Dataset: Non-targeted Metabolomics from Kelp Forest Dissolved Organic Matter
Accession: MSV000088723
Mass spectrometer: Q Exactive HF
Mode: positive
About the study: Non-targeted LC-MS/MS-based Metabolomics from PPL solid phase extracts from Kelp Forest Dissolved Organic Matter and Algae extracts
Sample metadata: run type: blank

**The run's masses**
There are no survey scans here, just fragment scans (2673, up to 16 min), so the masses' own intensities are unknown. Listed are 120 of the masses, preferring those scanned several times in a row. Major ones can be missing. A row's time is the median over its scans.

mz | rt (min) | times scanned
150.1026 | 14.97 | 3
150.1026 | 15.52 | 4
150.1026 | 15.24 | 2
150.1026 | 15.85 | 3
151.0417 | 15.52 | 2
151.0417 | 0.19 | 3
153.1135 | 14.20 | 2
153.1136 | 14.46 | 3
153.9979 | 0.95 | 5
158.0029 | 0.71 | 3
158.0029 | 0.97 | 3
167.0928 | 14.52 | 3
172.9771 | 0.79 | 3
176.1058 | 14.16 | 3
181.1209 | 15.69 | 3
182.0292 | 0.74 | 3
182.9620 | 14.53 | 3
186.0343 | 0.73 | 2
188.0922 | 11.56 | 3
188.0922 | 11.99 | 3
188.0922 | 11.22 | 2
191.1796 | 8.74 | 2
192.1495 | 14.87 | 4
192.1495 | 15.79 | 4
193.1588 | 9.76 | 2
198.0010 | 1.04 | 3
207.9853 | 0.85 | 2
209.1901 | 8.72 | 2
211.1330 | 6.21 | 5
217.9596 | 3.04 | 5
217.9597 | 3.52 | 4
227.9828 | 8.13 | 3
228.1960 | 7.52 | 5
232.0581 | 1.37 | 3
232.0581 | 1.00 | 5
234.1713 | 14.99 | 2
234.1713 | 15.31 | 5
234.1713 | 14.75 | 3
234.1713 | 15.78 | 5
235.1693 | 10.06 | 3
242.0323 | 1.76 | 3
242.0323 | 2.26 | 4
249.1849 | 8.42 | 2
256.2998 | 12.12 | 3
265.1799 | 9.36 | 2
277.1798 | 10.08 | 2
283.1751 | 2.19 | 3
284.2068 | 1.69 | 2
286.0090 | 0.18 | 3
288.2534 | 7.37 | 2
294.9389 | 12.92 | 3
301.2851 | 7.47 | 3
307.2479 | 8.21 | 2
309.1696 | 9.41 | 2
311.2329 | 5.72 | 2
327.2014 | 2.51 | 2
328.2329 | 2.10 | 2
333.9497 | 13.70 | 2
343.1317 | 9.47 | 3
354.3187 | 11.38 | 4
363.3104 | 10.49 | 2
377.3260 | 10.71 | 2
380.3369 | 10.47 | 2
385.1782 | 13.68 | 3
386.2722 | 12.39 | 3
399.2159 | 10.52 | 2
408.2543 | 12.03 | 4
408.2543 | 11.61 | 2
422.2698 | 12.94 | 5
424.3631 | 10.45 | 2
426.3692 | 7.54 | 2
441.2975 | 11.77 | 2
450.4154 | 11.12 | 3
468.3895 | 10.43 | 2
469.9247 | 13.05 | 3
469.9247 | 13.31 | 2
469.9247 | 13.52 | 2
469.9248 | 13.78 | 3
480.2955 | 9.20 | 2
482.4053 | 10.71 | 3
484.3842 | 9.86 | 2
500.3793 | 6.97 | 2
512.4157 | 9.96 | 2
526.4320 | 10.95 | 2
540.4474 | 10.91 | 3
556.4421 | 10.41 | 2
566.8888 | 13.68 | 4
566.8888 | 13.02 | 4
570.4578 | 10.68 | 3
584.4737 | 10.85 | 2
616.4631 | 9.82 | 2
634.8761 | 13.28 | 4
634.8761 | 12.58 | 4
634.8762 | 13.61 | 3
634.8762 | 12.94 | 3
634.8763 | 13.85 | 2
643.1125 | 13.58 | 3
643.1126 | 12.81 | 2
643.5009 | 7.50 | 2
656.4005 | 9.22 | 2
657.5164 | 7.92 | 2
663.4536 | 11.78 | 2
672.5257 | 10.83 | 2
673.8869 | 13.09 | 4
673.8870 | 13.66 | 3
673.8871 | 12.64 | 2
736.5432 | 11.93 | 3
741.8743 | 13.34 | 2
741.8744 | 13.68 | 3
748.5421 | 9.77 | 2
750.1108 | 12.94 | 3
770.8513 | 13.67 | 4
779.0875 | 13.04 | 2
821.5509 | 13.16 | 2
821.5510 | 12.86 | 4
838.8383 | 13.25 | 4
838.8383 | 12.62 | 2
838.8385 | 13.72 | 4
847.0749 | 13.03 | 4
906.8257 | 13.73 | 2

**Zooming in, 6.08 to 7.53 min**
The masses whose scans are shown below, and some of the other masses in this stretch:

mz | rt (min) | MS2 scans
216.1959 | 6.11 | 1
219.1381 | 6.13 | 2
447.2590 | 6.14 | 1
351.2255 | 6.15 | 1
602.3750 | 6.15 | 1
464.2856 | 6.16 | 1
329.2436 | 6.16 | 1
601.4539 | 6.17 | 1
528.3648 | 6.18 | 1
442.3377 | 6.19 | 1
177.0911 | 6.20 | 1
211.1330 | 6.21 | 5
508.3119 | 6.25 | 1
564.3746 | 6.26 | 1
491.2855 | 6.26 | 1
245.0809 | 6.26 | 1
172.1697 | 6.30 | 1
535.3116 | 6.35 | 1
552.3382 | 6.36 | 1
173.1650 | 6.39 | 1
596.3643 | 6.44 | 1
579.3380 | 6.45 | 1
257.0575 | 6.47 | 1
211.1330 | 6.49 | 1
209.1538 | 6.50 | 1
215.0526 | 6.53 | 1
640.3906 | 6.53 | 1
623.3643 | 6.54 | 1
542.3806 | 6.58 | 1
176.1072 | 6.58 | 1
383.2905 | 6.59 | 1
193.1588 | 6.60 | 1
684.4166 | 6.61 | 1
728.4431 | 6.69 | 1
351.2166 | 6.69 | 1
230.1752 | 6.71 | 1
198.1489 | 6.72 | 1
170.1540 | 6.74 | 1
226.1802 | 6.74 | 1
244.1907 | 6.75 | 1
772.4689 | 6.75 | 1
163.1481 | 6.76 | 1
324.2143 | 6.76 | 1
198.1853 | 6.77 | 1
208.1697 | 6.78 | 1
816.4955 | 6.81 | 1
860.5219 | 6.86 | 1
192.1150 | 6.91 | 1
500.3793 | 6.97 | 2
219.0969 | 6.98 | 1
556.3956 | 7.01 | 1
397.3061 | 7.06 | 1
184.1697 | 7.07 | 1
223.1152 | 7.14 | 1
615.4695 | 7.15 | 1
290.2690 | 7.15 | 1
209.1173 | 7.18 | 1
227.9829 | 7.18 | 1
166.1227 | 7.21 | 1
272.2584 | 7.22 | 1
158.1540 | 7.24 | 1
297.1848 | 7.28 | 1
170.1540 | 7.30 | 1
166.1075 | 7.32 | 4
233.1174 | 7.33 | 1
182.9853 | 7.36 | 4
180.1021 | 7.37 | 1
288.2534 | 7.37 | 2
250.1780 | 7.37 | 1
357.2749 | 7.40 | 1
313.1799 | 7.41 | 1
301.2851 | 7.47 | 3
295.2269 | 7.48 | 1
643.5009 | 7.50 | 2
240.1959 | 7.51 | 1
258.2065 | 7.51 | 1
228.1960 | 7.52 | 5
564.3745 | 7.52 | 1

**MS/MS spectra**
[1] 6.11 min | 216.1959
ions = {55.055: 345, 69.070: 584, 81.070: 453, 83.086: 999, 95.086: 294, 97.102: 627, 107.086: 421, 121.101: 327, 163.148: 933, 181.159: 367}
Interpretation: Ion formula C12H26NO2+; adduct and structure open. Likely class: Fatty Acyls.
Peak formulas, by exact mass: 55.055: C4H7+ | 69.070: C5H9+ | 81.070: C6H9+ | 83.086: C6H11+ | 95.086: C7H11+ | 97.102: C7H13+ | 107.086: C8H11+ | 121.101: C9H13+ | 163.148: C12H19+ loss of 2 H2O + NH3 | 181.159: C12H21O+ loss of H2O + NH3

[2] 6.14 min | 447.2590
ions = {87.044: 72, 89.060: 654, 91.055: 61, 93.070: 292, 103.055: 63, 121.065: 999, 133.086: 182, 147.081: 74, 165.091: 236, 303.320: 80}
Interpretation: Tentatively OCCOCCOCCOCCOCCOCCOCCOCCOc1ccccc1 (C22H38O9, [M+H]+). Likely class: Phenol ethers.
Possible structures for C22H38O9 [M+H]+ (probability): 0.63 OCCOCCOCCOCCOCCOCCOCCOCCOc1ccccc1 | 0.37 other
Peak formulas, by exact mass: 87.044: C4H7O2+ | 89.060: C4H9O2+ | 91.055: C7H7+ | 93.070: C7H9+ | 103.055: C8H7+ | 121.065: C8H9O+ | 133.086: C6H13O3+ | 147.081: C10H11O+ | 165.091: C10H13O2+

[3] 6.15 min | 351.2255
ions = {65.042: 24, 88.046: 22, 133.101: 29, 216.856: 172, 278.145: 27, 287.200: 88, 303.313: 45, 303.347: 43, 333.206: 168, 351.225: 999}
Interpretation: Ion formula C17H32N2NaO4+; adduct and structure open. This ion alone may not settle the call.

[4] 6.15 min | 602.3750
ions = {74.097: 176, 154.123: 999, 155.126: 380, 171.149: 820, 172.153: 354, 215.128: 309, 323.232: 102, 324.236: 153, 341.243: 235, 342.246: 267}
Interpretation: Fragments with one fitting formula: 171.149 C9H19N2O+, 154.123 C9H16NO+, 74.097 C4H12N+. No formula scored well. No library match.

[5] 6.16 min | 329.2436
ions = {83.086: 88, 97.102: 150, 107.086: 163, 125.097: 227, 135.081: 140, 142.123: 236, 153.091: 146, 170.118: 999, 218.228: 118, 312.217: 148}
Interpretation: Ion formula C17H33N2O4+; adduct and structure open.
Peak formulas, by exact mass: 83.086: C6H11+ | 97.102: C7H13+ | 107.086: C8H11+ | 125.097: C8H13O+ | 135.081: C9H11O+ | 142.123: C8H16NO+ | 153.091: C9H13O2+ | 170.118: C9H16NO2+

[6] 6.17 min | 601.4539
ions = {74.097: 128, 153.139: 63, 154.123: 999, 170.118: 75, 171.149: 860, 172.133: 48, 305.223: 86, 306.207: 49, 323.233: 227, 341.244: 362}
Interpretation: Fragments with one fitting formula: 171.149 C9H19N2O+, 170.118 C9H16NO2+, 154.123 C9H16NO+, 153.139 C9H17N2+, 74.097 C4H12N+. No formula scored well. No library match.

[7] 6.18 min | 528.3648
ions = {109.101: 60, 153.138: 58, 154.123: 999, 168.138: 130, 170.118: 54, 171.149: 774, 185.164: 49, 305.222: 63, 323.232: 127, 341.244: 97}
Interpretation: Fragments with one fitting formula: 171.149 C9H19N2O+, 170.118 C9H16NO2+, 154.123 C9H16NO+, 109.101 C8H13+. Candidate ion formulas, none certain: C27H50N3O7+, score 0.17. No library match.

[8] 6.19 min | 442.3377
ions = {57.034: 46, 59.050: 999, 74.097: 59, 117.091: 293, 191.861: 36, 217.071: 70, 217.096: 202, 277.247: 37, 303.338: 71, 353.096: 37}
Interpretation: Tentatively PPG (7), CC(O)COC(C)COC(C)COC(C)COC(C)COC(C)COC(C)CO (C21H44O8, [M+NH4]+). Likely class: Organooxygen compounds.
Possible structures for C21H44O8 [M+NH4]+ (probability): 0.61 PPG (7), CC(O)COC(C)COC(C)COC(C)COC(C)COC(C)COC(C)CO | 0.39 other
Peak formulas, by exact mass: 57.034: C3H5O+ | 59.050: C3H7O+ | 117.091: C6H13O2+

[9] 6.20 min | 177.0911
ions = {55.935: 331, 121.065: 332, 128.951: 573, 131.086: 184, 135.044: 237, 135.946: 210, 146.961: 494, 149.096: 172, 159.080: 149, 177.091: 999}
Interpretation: Ion formula C11H13O2+; adduct and structure open. Possibly formed in the source.

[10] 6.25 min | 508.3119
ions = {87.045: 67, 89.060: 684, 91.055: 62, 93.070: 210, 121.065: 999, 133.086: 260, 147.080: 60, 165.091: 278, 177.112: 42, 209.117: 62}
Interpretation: [M+NH4]+ of C24H42O10, probably OCCOCCOCCOCCOCCOCCOCCOCCOCCOc1ccccc1.
Possible structures for C24H42O10 [M+NH4]+ (probability): 0.76 OCCOCCOCCOCCOCCOCCOCCOCCOCCOc1ccccc1 | 0.24 other
Peak formulas, by exact mass: 87.045: C4H7O2+ | 89.060: C4H9O2+ | 91.055: C7H7+ | 93.070: C7H9+ | 121.065: C8H9O+ | 133.086: C6H13O3+ | 147.080: C10H11O+ | 165.091: C10H13O2+ | 177.112: C8H17O4+ | 209.117: C12H17O3+

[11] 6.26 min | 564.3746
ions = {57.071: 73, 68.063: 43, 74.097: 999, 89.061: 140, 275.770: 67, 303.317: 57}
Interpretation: Fragments with one fitting formula: 74.097 C4H12N+. Candidate ion formulas, none certain: C28H54NO10+, score 0.25. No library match.

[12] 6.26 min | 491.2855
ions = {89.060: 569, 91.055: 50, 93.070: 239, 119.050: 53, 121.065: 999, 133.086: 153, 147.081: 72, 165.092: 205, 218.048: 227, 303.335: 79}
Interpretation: Elutes with scan 10, and together they fit one molecule, C24H42O10, as [M+NH4]+ there and [M+H]+ here. [M+H]+ of C24H42O10, probably OCCOCCOCCOCCOCCOCCOCCOCCOCCOc1ccccc1.
Possible structures for C24H42O10 [M+H]+ (probability): 0.72 OCCOCCOCCOCCOCCOCCOCCOCCOCCOc1ccccc1 | 0.28 other
Peak formulas, by exact mass: 89.060: C4H9O2+ | 91.055: C7H7+ | 93.070: C7H9+ | 119.050: C8H7O+ | 121.065: C8H9O+ | 133.086: C6H13O3+ | 147.081: C10H11O+ | 165.092: C10H13O2+

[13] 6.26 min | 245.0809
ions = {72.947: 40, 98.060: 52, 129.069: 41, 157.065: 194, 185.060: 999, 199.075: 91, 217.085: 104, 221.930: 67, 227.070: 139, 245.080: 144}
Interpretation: Likely formula C14H12O4 ([M+H]+, ion C14H13O4+).
Possible structures for C14H12O4 [M+H]+ (probability): 0.05 COc1cc(-c2ccc(O)c(C=O)c2)ccc1O (in silico) | 0.05 2-hydroxy-5-(4-hydroxyphenyl)-3-methoxybenzaldehyde, COc1cc(-c2ccc(O)cc2)cc(C=O)c1O | 0.90 other
Peak formulas, by exact mass: 129.069: C10H9+ | 157.065: C11H9O+ loss of C3H4O3 | 185.060: C12H9O2+ loss of C2H4O2 | 199.075: C13H11O2+ loss of CH2O2 | 245.080: C14H13O4+ (precursor)

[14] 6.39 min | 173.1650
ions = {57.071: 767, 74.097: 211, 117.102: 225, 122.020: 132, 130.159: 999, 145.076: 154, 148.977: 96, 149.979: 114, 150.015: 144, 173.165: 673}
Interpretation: Likely formula C9H20N2O ([M+H]+, ion C9H21N2O+). Likely class: Organic carbonic acids and derivatives.
Possible structures for C9H20N2O [M+H]+ (probability): 0.26 1,1-dibutylurea, CCCCN(CCCC)C(N)=O | 0.74 other
Peak formulas, by exact mass: 57.071: C4H9+ | 74.097: C4H12N+ loss of C5H9NO | 117.102: C5H13N2O+ loss of C4H8 | 130.159: C8H20N+ loss of HNCO | 173.165: C9H21N2O+ (precursor)

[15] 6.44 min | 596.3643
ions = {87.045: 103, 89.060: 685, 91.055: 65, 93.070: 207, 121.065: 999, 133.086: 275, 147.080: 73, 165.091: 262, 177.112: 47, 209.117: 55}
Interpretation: [M+NH4]+ of C28H50O12, probably OCCOCCOCCOCCOCCOCCOCCOCCOCCOCCOCCOc1ccccc1. Likely class: Phenol ethers.
Possible structures for C28H50O12 [M+NH4]+ (probability): 0.77 OCCOCCOCCOCCOCCOCCOCCOCCOCCOCCOCCOc1ccccc1 | 0.23 other
Peak formulas, by exact mass: 87.045: C4H7O2+ | 89.060: C4H9O2+ | 91.055: C7H7+ | 93.070: C7H9+ | 121.065: C8H9O+ | 133.086: C6H13O3+ | 147.080: C10H11O+ | 165.091: C10H13O2+ | 177.112: C8H17O4+ | 209.117: C12H17O3+

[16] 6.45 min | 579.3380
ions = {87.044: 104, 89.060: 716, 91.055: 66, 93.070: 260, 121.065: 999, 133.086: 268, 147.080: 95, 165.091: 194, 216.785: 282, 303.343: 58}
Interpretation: Elutes with scan 15, and together they fit one molecule, C28H50O12, as [M+NH4]+ there and [M+H]+ here. Tentatively OCCOCCOCCOCCOCCOCCOCCOCCOCCOCCOCCOc1ccccc1 (C28H50O12, [M+H]+). Likely class: Phenol ethers.
Possible structures for C28H50O12 [M+H]+ (probability): 0.66 OCCOCCOCCOCCOCCOCCOCCOCCOCCOCCOCCOc1ccccc1 | 0.34 other
Peak formulas, by exact mass: 87.044: C4H7O2+ | 89.060: C4H9O2+ | 91.055: C7H7+ | 93.070: C7H9+ | 121.065: C8H9O+ | 133.086: C6H13O3+ | 147.080: C10H11O+ | 165.091: C10H13O2+

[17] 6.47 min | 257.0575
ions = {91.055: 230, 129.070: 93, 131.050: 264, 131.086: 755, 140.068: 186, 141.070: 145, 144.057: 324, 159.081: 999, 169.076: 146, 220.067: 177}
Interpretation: Tentative composition C11H14O5P+.
Peak formulas, by exact mass: 91.055: C7H7+ | 129.070: C10H9+ | 131.050: C9H7O+ | 131.086: C10H11+ | 141.070: C11H9+ | 144.057: C10H8O+• | 159.081: C11H11O+ loss of H3PO4

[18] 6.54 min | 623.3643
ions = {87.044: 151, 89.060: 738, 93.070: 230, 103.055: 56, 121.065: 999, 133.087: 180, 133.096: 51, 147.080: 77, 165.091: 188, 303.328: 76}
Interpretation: [M+H]+ of C30H54O13, probably OCCOCCOCCOCCOCCOCCOCCOCCOCCOCCOCCOCCOc1ccccc1. Likely class: Phenol ethers.
Possible structures for C30H54O13 [M+H]+ (probability): 0.71 OCCOCCOCCOCCOCCOCCOCCOCCOCCOCCOCCOCCOc1ccccc1 | 0.29 other
Peak formulas, by exact mass: 87.044: C4H7O2+ | 89.060: C4H9O2+ | 93.070: C7H9+ | 103.055: C8H7+ | 121.065: C8H9O+ | 133.087: C6H13O3+ | 147.080: C10H11O+ | 165.091: C10H13O2+

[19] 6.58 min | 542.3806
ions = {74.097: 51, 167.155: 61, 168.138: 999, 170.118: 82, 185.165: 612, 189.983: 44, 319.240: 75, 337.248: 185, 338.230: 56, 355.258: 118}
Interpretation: Fragments with one fitting formula: 170.118 C9H16NO2+, 168.138 C10H18NO+, 167.155 C10H19N2+. Candidate ion formulas, none certain: C28H52N3O7+, score 0.17. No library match.

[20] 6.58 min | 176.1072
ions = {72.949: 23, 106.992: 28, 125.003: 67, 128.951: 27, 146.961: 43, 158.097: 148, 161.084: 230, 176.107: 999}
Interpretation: Likely formula C11H13NO ([M+H]+, ion C11H14NO+).
Peak formulas, by exact mass: 158.097: C11H12N+ loss of H2O | 161.084: C10H11NO+• | 176.107: C11H14NO+ (precursor)

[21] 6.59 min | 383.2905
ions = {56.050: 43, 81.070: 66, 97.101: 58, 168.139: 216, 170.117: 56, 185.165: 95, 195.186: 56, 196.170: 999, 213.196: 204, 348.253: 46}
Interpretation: Likely formula C21H38N2O4 ([M+H]+, ion C21H39N2O4+).
Peak formulas, by exact mass: 56.050: C3H6N+ | 81.070: C6H9+ | 97.101: C7H13+ | 168.139: C10H18NO+ | 185.165: C10H21N2O+ | 195.186: C12H23N2+ | 196.170: C12H22NO+ | 213.196: C12H25N2O+

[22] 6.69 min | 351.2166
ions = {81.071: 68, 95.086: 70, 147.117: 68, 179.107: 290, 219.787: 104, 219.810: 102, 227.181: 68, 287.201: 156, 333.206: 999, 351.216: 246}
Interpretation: Likely formula C20H30O5 ([M+H]+, ion C20H31O5+).
Peak formulas, by exact mass: 81.071: C6H9+ | 95.086: C7H11+ | 147.117: C11H15+ | 179.107: C11H15O2+ | 287.201: C19H27O2+ loss of CH2O2 + H2O | 333.206: C20H29O4+ loss of H2O | 351.216: C20H31O5+ (precursor)

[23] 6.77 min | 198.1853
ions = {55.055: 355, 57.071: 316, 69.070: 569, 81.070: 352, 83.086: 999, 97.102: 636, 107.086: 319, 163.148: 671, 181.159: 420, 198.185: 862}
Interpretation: Ion formula C12H24NO+; adduct and structure open. Likely class: Fatty Acyls.
Peak formulas, by exact mass: 55.055: C4H7+ | 57.071: C4H9+ | 69.070: C5H9+ | 81.070: C6H9+ | 83.086: C6H11+ | 97.102: C7H13+ | 107.086: C8H11+ | 163.148: C12H19+ loss of H2O + NH3 | 181.159: C12H21O+ loss of NH3 | 198.185: C12H24NO+ (precursor)

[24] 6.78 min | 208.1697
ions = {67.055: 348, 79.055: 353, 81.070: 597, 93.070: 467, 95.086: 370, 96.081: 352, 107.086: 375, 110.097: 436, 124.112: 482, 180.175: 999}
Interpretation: Ion formula C13H22NO+; adduct and structure open.
Peak formulas, by exact mass: 67.055: C5H7+ | 79.055: C6H7+ | 81.070: C6H9+ | 93.070: C7H9+ | 95.086: C7H11+ | 96.081: C6H10N+ | 107.086: C8H11+ | 110.097: C7H12N+ loss of C6H10O | 124.112: C8H14N+ loss of C5H8O | 180.175: C12H22N+ loss of CO

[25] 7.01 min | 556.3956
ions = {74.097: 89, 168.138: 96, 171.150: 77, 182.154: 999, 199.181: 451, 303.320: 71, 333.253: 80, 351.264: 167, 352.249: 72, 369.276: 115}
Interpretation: Fragments with one fitting formula: 171.150 C9H19N2O+, 74.097 C4H12N+. Candidate ion formulas, none certain: C29H54N3O7+, score 0.36. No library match.

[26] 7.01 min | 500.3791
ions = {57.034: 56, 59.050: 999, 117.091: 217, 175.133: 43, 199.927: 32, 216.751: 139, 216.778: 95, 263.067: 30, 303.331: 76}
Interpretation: Tentatively PPG (8), CC(O)COC(C)COC(C)COC(C)COC(C)COC(C)COC(C)COC(C)CO (C24H50O9, [M+NH4]+). Likely class: Organooxygen compounds.
Possible structures for C24H50O9 [M+NH4]+ (probability): 0.70 PPG (8), CC(O)COC(C)COC(C)COC(C)COC(C)COC(C)COC(C)COC(C)CO | 0.06 CC(O)COC(C)COC(C)COC(C)COCC(C)OCC(C)OCC(C)OCC(C)O | 0.24 other
Peak formulas, by exact mass: 57.034: C3H5O+ | 59.050: C3H7O+ | 117.091: C6H13O2+ | 175.133: C9H19O3+

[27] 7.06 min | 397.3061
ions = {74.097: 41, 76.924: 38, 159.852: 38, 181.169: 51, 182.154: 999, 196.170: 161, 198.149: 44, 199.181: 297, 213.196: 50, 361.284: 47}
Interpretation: Likely formula C22H40N2O4 ([M+H]+, ion C22H41N2O4+).
Peak formulas, by exact mass: 74.097: C4H12N+ | 182.154: C11H20NO+ | 196.170: C12H22NO+ | 198.149: C11H20NO2+ | 199.181: C11H23N2O+ | 213.196: C12H25N2O+

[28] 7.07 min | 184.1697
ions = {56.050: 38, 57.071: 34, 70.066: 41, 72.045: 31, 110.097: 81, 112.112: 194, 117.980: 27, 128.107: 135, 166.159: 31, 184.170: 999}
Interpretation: Ion formula C11H22NO+; adduct and structure open.
Peak formulas, by exact mass: 56.050: C3H6N+ | 57.071: C4H9+ | 70.066: C4H8N+ | 72.045: C3H6NO+ | 110.097: C7H12N+ loss of C4H10O | 112.112: C7H14N+ loss of C4H8O | 128.107: C7H14NO+ loss of C4H8 | 166.159: C11H20N+ loss of H2O | 184.170: C11H22NO+ (precursor)

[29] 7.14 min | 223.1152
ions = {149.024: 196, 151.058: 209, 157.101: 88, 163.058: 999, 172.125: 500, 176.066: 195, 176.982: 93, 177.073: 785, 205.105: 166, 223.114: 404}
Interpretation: Ion formula C13H19OS+; adduct and structure open. Likely class: Thiophenols.
Peak formulas, by exact mass: 151.058: C9H11S+ loss of C4H8O | 157.101: C12H13+ | 163.058: C10H11S+ loss of C3H8O | 172.125: C13H16+• | 176.066: C11H12S+• | 177.073: C11H13S+ loss of C2H6O | 205.105: C13H17S+ loss of H2O | 223.114: C13H19OS+ (precursor)

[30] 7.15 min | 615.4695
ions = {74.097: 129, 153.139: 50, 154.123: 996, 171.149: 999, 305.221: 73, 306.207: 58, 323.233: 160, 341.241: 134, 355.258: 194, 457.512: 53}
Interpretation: Fragments with one fitting formula: 171.149 C9H19N2O+, 154.123 C9H16NO+, 153.139 C9H17N2+, 74.097 C4H12N+. No formula scored well. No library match.

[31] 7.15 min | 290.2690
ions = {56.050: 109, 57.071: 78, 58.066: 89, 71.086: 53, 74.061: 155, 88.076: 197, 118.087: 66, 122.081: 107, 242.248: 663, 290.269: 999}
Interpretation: Ion formula C16H36NO3+; adduct and structure open. Likely class: Organonitrogen compounds.
Peak formulas, by exact mass: 56.050: C3H6N+ | 57.071: C4H9+ | 58.066: C3H8N+ | 71.086: C5H11+ | 74.061: C3H8NO+ | 88.076: C4H10NO+ | 118.087: C5H12NO2+ | 122.081: C4H12NO3+ | 242.248: C15H32NO+ loss of CH4O2 | 290.269: C16H36NO3+ (precursor)

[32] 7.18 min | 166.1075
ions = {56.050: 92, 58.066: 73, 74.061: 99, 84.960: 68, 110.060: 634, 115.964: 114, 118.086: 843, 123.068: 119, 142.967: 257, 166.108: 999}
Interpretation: Ion formula C6H16NO4+; adduct and structure open.

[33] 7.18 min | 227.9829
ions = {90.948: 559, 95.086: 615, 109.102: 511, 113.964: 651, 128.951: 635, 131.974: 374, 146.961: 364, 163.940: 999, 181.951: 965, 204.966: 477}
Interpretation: Likely inorganic or metal-containing ion.

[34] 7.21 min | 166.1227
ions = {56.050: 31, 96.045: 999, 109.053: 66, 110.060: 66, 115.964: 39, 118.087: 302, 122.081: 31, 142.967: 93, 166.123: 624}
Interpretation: Ion formula C10H16NO+; adduct and structure open.
Peak formulas, by exact mass: 96.045: C5H6NO+ loss of C5H10 | 110.060: C6H8NO+ loss of C4H8 | 166.123: C10H16NO+ (precursor)

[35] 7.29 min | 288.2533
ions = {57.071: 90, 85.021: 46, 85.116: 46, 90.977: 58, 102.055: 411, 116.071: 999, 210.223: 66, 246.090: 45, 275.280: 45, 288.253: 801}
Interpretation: Likely 2-(dodecylamino)-3-hydroxybutanoic acid, CCCCCCCCCCCCNC(C(=O)O)C(C)O or a close isomer (C16H33NO3, [M+H]+).
Possible structures for C16H33NO3 [M+H]+ (probability): 0.35 2-(dodecylamino)-3-hydroxybutanoic acid, CCCCCCCCCCCCNC(C(=O)O)C(C)O | 0.06 3-[2-hydroxydodecyl(methyl)amino]propanoic acid, CCCCCCCCCCC(O)CN(C)CCC(=O)O | 0.59 other
Peak formulas, by exact mass: 57.071: C4H9+ | 102.055: C4H8NO2+ | 116.071: C5H10NO2+ | 288.253: C16H34NO3+ (precursor)

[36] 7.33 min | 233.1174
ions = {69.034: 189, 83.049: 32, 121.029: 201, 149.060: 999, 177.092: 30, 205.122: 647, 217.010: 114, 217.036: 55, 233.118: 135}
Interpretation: Ion formula C14H17O3+; adduct and structure open.
Peak formulas, by exact mass: 69.034: C4H5O+ | 121.029: C7H5O2+ | 149.060: C9H9O2+ loss of C5H8O | 205.122: C13H17O2+ loss of CO | 233.118: C14H17O3+ (precursor)

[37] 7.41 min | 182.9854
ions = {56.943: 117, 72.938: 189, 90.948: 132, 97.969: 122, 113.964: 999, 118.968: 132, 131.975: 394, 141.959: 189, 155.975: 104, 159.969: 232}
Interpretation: Likely inorganic or metal-containing ion.

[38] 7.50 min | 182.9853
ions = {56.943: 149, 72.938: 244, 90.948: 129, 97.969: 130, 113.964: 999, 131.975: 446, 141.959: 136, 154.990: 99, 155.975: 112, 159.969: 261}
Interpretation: Likely inorganic or metal-containing ion.

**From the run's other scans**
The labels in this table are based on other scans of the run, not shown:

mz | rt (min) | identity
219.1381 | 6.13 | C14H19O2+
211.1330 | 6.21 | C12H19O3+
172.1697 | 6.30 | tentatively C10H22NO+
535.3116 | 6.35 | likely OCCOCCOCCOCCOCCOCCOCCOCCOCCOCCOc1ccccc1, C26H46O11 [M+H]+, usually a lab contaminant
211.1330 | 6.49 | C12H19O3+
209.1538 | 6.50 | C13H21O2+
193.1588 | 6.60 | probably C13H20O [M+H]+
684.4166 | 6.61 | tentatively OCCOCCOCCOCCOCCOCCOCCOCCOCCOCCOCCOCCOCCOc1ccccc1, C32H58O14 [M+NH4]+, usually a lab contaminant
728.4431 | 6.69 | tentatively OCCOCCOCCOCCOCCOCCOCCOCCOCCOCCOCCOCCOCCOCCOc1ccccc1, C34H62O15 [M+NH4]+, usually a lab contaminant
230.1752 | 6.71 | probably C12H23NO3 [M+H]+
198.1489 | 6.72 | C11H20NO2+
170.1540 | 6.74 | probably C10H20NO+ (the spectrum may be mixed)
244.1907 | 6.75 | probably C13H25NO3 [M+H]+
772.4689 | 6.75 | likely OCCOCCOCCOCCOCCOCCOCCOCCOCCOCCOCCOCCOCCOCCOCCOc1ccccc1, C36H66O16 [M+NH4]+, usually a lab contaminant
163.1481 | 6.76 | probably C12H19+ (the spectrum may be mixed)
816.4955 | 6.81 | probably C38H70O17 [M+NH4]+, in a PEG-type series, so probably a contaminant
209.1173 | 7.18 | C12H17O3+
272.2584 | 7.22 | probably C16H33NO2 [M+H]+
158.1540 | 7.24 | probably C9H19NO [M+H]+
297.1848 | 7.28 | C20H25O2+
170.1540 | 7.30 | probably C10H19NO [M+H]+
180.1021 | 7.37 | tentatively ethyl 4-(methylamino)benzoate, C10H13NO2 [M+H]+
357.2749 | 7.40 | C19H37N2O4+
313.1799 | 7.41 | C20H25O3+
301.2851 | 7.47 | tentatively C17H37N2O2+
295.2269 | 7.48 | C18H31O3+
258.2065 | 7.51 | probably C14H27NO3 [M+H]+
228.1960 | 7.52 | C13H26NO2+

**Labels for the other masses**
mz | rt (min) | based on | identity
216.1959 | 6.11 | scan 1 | C12H26NO2+
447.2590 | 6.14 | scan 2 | tentatively OCCOCCOCCOCCOCCOCCOCCOCCOc1ccccc1, C22H38O9 [M+H]+, usually a lab contaminant
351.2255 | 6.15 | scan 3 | probably C17H32N2NaO4+
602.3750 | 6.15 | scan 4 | no label
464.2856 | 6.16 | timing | probably [M+NH4]+ of the molecule that gives 447.2590 (tentatively OCCOCCOCCOCCOCCOCCOCCOCCOc1ccccc1), usually a lab contaminant
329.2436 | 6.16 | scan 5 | C17H33N2O4+
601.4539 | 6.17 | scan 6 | no label
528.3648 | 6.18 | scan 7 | no label
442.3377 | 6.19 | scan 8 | tentatively PPG (7), C21H44O8 [M+NH4]+, usually a lab contaminant
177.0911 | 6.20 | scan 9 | probably C11H13O2+
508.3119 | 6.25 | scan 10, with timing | probably [M+NH4]+ of the molecule that gives 491.2855 (likely OCCOCCOCCOCCOCCOCCOCCOCCOCCOc1ccccc1), usually a lab contaminant
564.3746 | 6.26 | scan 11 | no label
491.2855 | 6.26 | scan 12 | likely OCCOCCOCCOCCOCCOCCOCCOCCOCCOc1ccccc1, C24H42O10 [M+H]+, usually a lab contaminant
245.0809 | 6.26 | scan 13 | probably C14H12O4 [M+H]+
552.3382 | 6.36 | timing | probably [M+NH4]+ of the molecule that gives 535.3116 (likely OCCOCCOCCOCCOCCOCCOCCOCCOCCOCCOc1ccccc1), usually a lab contaminant
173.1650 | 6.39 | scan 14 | probably C9H20N2O [M+H]+
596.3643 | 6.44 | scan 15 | likely OCCOCCOCCOCCOCCOCCOCCOCCOCCOCCOCCOc1ccccc1, C28H50O12 [M+NH4]+, usually a lab contaminant
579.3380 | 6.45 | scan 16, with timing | probably [M+H]+ of the molecule that gives 596.3643 (likely OCCOCCOCCOCCOCCOCCOCCOCCOCCOCCOCCOc1ccccc1), usually a lab contaminant
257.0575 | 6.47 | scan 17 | tentatively C11H14O5P+
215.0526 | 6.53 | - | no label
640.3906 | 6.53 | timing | probably [M+NH4]+ of the molecule that gives 623.3643 (C30H54O13), usually a lab contaminant
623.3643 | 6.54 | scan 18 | likely OCCOCCOCCOCCOCCOCCOCCOCCOCCOCCOCCOCCOc1ccccc1, C30H54O13 [M+H]+, usually a lab contaminant
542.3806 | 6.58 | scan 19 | no label
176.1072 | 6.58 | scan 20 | probably C11H13NO [M+H]+
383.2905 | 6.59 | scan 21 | probably C21H38N2O4 [M+H]+
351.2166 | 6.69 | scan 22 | probably C20H30O5 [M+H]+
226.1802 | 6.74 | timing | probably [M+H-H2O]+ of the molecule that gives 244.1907 (C13H25NO3)
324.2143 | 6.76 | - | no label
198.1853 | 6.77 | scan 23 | C12H24NO+
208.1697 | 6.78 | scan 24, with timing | probably [M+H-2H2O]+ of the molecule that gives 244.1907 (C13H25NO3)
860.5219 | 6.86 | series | likely an ethoxylated polymer, in a series with steps of C2H4O
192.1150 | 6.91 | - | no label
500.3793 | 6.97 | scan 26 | tentatively PPG (8), C24H50O9 [M+NH4]+, usually a lab contaminant
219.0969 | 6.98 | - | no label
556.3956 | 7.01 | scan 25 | no label
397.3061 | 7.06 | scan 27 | probably C22H40N2O4 [M+H]+
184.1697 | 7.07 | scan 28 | C11H22NO+
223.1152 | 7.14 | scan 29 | C13H19OS+
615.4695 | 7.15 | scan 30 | no label
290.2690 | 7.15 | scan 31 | C16H36NO3+
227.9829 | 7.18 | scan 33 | probably an inorganic or metal-containing ion
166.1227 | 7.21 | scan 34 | C10H16NO+
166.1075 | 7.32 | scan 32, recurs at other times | probably C6H16NO4+ (perhaps background, or a peak's tail)
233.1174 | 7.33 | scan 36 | C14H17O3+
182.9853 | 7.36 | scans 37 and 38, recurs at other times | probably an inorganic or metal-containing ion (perhaps background, or a peak's tail)
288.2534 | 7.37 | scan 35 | likely 2-(dodecylamino)-3-hydroxybutanoic acid or an isomer, C16H33NO3 [M+H]+
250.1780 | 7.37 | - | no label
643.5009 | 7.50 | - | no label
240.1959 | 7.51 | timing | probably [M+H-H2O]+ of the molecule that gives 258.2065 (C14H27NO3)
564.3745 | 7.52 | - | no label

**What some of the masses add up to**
- At 6.14 min, 2 masses probably come from one molecule, tentatively OCCOCCOCCOCCOCCOCCOCCOCCOc1ccccc1 (C22H38O9), usually a lab contaminant: 447.2590 [M+H]+ and 464.2856 [M+NH4]+.
- At 6.26 min, 2 masses probably come from one molecule, likely OCCOCCOCCOCCOCCOCCOCCOCCOCCOc1ccccc1 (C24H42O10), usually a lab contaminant: 491.2855 [M+H]+ and 508.3119 [M+NH4]+.
- At 6.35 min, 2 masses probably come from one molecule, likely OCCOCCOCCOCCOCCOCCOCCOCCOCCOCCOc1ccccc1 (C26H46O11), usually a lab contaminant: 535.3116 [M+H]+ and 552.3382 [M+NH4]+.
- At 6.44 min, 2 masses probably come from one molecule, likely OCCOCCOCCOCCOCCOCCOCCOCCOCCOCCOCCOc1ccccc1 (C28H50O12), usually a lab contaminant: 596.3643 [M+NH4]+ and 579.3380 [M+H]+.
- At 6.54 min, 2 masses probably come from one molecule, likely OCCOCCOCCOCCOCCOCCOCCOCCOCCOCCOCCOCCOc1ccccc1 (C30H54O13), usually a lab contaminant: 623.3643 [M+H]+ and 640.3906 [M+NH4]+.
- At 6.75 min, 3 masses probably come from one molecule, C13H25NO3: 244.1907 [M+H]+, 226.1802 [M+H-H2O]+ and 208.1697 [M+H-2H2O]+.
- At 7.51 min, 2 masses probably come from one molecule, C14H27NO3: 258.2065 [M+H]+ and 240.1959 [M+H-H2O]+.